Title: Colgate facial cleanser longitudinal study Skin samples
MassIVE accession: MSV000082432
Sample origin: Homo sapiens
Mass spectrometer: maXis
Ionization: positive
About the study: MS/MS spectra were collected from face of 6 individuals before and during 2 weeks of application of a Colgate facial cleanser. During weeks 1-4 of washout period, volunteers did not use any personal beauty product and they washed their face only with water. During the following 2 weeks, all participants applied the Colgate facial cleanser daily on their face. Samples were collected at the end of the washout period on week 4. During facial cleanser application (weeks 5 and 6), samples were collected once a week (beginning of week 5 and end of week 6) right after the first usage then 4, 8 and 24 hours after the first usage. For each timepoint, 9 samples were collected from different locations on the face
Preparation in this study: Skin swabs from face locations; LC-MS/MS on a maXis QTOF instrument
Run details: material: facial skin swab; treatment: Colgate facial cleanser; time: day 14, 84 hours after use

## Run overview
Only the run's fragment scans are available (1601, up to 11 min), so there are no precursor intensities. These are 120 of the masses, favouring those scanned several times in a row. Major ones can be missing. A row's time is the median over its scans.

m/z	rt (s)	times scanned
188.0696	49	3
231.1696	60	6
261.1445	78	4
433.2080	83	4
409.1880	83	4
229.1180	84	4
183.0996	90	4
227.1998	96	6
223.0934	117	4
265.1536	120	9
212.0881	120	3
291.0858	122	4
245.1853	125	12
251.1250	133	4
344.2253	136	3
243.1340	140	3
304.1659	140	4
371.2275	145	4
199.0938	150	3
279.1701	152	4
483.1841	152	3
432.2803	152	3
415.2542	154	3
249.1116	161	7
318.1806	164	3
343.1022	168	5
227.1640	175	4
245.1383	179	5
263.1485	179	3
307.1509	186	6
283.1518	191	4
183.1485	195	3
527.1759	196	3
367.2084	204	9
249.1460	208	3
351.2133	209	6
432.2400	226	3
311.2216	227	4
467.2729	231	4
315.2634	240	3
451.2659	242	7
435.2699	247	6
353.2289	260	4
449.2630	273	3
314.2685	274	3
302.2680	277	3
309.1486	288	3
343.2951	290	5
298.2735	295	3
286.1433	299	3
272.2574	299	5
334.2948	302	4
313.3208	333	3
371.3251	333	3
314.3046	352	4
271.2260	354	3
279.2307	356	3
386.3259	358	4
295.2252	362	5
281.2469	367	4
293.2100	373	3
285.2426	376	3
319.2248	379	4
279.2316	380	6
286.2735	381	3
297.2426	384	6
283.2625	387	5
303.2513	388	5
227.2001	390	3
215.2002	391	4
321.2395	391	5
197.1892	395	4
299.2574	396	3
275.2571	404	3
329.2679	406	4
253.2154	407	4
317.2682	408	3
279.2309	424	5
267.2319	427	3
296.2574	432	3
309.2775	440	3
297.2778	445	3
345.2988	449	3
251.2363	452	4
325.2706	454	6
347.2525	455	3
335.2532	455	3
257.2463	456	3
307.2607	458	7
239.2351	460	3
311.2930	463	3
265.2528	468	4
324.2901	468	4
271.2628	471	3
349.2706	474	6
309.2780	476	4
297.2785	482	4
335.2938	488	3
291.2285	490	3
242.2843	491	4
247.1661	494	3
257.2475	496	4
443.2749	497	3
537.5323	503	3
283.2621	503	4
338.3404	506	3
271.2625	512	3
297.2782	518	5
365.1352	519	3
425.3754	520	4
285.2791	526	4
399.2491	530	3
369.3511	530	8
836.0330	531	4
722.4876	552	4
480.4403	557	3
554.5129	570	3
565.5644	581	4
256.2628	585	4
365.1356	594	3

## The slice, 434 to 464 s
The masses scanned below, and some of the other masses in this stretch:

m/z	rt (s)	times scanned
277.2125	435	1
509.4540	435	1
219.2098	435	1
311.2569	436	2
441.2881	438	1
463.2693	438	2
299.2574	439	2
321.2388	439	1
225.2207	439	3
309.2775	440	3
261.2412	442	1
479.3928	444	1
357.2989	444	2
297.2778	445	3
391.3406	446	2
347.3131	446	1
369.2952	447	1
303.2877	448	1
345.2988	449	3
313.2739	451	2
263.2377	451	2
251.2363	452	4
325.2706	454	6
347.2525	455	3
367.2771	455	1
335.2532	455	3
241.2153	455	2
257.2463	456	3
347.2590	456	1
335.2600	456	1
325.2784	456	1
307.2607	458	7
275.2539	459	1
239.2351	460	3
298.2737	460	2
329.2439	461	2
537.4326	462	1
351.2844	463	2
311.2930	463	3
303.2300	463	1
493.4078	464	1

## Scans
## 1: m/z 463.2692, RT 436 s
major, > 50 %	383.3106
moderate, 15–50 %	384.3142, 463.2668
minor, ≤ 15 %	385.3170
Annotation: [M+Na]+ of C21H44O7S; probably 2-[2-(2-pentadecoxyethoxy)ethoxy]ethyl hydrogen sulfate, CCCCCCCCCCCCCCCOCCOCCOCCOS(=O)(=O)O or a near isomer. (p = 0.71). Likely class: Organic sulfuric acids and derivatives.
Annotated peaks: 463.2668 precursor; 383.3106 C21H44NaO4+ loss of SO3

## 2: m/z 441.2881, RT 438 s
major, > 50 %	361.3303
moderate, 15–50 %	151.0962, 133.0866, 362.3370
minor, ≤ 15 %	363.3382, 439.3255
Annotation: Elutes with scan 1, and together they fit one molecule, C21H44O7S, as [M+Na]+ there and [M+H]+ here. [M+H]+ of C21H44O7S; a weak lead is 2-[2-(2-pentadecoxyethoxy)ethoxy]ethyl hydrogen sulfate, CCCCCCCCCCCCCCCOCCOCCOCCOS(=O)(=O)O or something close to it. (p = 0.62). Likely class: Organic sulfuric acids and derivatives.
Annotated peaks: 361.3303 C21H45O4+ loss of SO3; 151.0962 C6H15O4+; 133.0866 C6H13O3+

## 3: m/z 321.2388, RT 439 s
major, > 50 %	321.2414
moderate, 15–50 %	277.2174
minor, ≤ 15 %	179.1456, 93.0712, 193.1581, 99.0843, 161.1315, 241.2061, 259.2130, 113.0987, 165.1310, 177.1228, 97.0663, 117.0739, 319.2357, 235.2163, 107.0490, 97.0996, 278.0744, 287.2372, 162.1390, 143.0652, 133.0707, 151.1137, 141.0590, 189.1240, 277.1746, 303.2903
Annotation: Best ion formula, uncertain: C20H33O3+. A better scan would help confirm this. (p = 0.85).
Annotated peaks: 321.2414 precursor; 277.2174 C18H29O2+ loss of C2H4O; 193.1581 C13H21O+; 161.1315 C12H17+; 107.0490 C7H7O+

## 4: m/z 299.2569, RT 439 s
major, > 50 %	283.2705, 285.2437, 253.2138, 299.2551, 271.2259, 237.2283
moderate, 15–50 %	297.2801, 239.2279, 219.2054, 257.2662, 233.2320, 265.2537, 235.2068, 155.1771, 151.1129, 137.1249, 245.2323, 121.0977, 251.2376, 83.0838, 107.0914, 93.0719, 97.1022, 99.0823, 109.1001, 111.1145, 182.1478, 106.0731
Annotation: Composition C18H35O3+; not identified further. Much of the strong signal is not assigned to this ion.

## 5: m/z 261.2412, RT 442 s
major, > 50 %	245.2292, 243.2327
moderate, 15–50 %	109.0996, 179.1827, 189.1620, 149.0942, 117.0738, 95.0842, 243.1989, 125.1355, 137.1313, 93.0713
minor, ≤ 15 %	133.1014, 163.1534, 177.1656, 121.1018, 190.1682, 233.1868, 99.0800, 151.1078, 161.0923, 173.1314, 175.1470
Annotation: Best ion formula, uncertain: C15H33O3+. A better scan would help confirm this.

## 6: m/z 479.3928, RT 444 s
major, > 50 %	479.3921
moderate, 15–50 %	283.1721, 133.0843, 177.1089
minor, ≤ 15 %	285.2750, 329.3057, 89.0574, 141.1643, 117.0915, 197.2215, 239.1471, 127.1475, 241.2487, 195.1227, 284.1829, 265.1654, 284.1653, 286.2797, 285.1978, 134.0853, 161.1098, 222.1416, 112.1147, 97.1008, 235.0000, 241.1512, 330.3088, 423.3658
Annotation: Best ion formula, uncertain: C26H55O7+. A better scan would help confirm this. Much of the strong signal is not assigned to this ion.

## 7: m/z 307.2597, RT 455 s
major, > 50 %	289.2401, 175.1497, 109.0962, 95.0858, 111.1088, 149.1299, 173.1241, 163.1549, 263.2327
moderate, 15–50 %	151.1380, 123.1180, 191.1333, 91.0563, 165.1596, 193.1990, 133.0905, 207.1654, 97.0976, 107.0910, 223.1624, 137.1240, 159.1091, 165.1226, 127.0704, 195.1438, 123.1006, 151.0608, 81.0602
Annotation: Small ions: 165.1226 C6H17N2O3+, 95.0858 C7H11+. No formula scored well. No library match.

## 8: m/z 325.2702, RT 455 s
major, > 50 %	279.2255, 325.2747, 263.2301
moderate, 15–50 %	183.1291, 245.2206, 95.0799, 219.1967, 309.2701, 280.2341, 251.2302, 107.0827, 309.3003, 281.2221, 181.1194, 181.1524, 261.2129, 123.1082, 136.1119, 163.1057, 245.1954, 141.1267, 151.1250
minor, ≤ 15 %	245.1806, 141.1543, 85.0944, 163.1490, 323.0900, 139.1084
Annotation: Composition C20H37O3+; not identified further. A better scan would help confirm this. Much of the strong signal is not assigned to this ion.

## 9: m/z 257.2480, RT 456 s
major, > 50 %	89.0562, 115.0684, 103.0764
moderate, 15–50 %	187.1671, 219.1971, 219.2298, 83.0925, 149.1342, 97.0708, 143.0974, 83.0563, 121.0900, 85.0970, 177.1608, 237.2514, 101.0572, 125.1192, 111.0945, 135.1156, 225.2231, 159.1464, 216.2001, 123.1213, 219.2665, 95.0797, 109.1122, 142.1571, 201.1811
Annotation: Losses from the precursor: CH4O to 225.2231. Small ions: 103.0764 C5H11O2+. No formula scored well. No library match.

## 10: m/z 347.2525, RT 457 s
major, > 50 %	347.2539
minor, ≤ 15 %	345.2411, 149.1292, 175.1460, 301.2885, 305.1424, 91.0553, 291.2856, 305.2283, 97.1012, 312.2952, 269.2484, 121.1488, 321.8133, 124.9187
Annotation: Best ion formula, uncertain: C20H36NaO3+. This ion alone may not settle the call.

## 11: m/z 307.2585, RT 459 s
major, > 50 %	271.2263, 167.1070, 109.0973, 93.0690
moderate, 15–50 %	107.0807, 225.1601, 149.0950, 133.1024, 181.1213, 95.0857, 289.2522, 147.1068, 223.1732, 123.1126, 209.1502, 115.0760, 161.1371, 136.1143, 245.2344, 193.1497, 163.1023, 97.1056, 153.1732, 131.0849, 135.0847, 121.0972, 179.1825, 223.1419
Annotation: Small ions: 107.0807 C3H11N2O2+, 95.0857 C7H11+. No formula scored well. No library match.

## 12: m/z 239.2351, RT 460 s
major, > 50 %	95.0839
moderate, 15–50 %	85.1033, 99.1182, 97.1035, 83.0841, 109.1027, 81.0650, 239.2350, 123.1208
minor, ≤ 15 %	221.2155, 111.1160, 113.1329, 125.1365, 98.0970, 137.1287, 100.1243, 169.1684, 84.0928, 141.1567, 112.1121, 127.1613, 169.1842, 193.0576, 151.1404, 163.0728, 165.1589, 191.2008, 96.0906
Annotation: Composition C16H31O+; not identified further. A better scan would help confirm this. Much of the strong signal is not assigned to this ion.

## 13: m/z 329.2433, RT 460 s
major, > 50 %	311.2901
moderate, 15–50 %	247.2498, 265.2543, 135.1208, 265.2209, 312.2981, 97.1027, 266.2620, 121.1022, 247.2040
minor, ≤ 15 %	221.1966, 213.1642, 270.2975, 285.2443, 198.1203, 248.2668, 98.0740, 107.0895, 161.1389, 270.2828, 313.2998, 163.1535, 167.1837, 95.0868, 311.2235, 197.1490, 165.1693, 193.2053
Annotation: Small ions: 121.1022 C9H13+. No formula scored well. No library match.

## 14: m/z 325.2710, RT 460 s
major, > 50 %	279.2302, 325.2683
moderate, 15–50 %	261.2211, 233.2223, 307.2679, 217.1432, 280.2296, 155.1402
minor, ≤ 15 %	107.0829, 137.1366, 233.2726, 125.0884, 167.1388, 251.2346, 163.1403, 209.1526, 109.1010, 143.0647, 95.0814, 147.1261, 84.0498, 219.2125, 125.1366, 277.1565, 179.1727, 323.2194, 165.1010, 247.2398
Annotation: Losses from the precursor: C2H6O to 279.2302. Small ions: 109.1010 C8H13+. Ranked ion formulas (unconfirmed): C20H37O3+ 0.13. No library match.

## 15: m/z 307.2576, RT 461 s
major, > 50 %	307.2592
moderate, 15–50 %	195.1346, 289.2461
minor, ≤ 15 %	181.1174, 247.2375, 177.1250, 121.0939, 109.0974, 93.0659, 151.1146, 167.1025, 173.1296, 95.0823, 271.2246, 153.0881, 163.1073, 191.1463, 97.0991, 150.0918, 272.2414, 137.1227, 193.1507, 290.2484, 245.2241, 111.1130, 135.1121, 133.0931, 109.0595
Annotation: Losses from the precursor: H2O to 289.2461, C2H4O2 to 247.2375. Small ions: 135.1121 C5H15N2O2+. Ranked ion formulas (unconfirmed): C15H35N2O4+ 0.41. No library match.

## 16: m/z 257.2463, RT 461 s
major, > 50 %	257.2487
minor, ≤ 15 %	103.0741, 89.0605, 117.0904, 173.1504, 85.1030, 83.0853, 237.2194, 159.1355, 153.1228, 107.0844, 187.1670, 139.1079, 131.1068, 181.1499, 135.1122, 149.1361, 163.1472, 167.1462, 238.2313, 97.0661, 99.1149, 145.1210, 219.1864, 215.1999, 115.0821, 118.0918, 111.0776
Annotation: [M+H]+ of C16H32O2; a weak lead is Methyl pentadecanoate, CCCCCCCCCCCCCCC(=O)OC or something close to it.

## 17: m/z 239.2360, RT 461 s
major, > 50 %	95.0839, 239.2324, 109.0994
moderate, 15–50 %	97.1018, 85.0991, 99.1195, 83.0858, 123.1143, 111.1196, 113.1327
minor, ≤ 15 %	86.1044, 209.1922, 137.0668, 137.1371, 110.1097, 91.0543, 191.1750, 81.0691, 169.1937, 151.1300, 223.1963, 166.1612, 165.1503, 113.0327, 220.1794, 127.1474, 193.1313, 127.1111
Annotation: Small ions: 169.1937 C12H25+, 127.1474 C9H19+, 113.1327 C8H17+, 97.1018 C7H13+, 83.0858 C6H11+. No formula scored well. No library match.

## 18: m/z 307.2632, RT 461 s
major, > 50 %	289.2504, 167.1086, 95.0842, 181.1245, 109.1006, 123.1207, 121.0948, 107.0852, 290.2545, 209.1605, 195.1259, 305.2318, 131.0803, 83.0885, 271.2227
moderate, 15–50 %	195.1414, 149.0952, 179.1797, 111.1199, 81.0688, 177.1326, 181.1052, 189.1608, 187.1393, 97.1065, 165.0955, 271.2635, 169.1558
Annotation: Small ions: 107.0852 C8H11+. No formula scored well. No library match.

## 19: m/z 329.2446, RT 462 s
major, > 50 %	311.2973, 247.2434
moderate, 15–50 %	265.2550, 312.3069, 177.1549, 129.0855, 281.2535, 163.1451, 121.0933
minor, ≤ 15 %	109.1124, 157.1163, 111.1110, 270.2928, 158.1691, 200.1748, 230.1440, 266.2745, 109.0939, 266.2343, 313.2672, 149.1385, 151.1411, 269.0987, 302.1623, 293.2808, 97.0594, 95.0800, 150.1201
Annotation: Composition C20H34NaO2+; not identified further. This ion alone may not settle the call. Much of the strong signal is not assigned to this ion.

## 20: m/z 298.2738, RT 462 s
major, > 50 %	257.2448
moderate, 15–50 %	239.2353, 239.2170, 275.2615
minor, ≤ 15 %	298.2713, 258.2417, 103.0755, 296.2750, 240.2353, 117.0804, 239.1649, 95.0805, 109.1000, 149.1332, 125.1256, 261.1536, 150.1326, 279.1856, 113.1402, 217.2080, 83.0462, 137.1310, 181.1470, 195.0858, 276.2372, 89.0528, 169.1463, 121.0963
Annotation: Composition C18H36NO2+; not identified further. Much of the strong signal is not assigned to this ion.

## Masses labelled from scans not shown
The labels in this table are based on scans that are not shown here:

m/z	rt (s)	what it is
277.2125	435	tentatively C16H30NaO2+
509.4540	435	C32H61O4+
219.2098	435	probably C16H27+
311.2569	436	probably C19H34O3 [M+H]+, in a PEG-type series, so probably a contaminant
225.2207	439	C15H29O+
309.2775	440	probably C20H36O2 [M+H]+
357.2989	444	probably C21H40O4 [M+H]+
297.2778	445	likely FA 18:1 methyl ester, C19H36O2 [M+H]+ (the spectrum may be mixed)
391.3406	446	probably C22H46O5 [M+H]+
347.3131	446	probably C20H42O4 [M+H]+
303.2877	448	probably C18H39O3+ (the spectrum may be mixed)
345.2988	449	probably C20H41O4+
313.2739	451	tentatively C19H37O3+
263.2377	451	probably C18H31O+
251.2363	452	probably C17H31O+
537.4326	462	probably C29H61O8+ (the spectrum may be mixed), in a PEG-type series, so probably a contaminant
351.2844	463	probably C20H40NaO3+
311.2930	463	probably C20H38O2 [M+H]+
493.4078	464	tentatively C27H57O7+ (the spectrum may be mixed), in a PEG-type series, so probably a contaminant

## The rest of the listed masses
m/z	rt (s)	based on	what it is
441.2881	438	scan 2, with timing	probably [M+H]+ of the molecule that gives 463.2693 (C21H44O7S), usually a lab contaminant
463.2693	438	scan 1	likely 2-[2-(2-pentadecoxyethoxy)ethoxy]ethyl hydrogen sulfate or an isomer, C21H44O7S [M+Na]+, usually a lab contaminant
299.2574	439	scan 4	probably C18H35O3+ (the spectrum may be mixed)
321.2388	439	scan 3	tentatively C20H33O3+
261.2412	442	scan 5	tentatively C15H33O3+
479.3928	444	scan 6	tentatively C26H55O7+ (the spectrum may be mixed)
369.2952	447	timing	probably [M+Na]+ of the molecule that gives 347.3131 (C20H42O4)
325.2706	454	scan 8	probably C20H37O3+ (the spectrum may be mixed)
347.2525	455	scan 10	tentatively C20H36NaO3+
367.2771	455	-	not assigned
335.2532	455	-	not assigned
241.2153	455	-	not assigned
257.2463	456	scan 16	tentatively Methyl pentadecanoate or an isomer, C16H32O2 [M+H]+
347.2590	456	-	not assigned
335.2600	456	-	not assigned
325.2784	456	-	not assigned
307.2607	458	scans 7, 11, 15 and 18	not assigned
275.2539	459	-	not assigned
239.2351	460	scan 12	probably C16H31O+ (the spectrum may be mixed)
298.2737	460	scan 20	probably C18H36NO2+ (the spectrum may be mixed)
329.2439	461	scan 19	probably C20H34NaO2+ (the spectrum may be mixed)
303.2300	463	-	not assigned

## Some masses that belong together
- At 438 s, 2 masses probably come from one molecule, likely 2-[2-(2-pentadecoxyethoxy)ethoxy]ethyl hydrogen sulfate or an isomer (C21H44O7S), usually a lab contaminant: 463.2693 [M+Na]+ and 441.2881 [M+H]+.
- At 446 s, 2 masses probably come from one molecule, C20H42O4: 347.3131 [M+H]+ and 369.2952 [M+Na]+.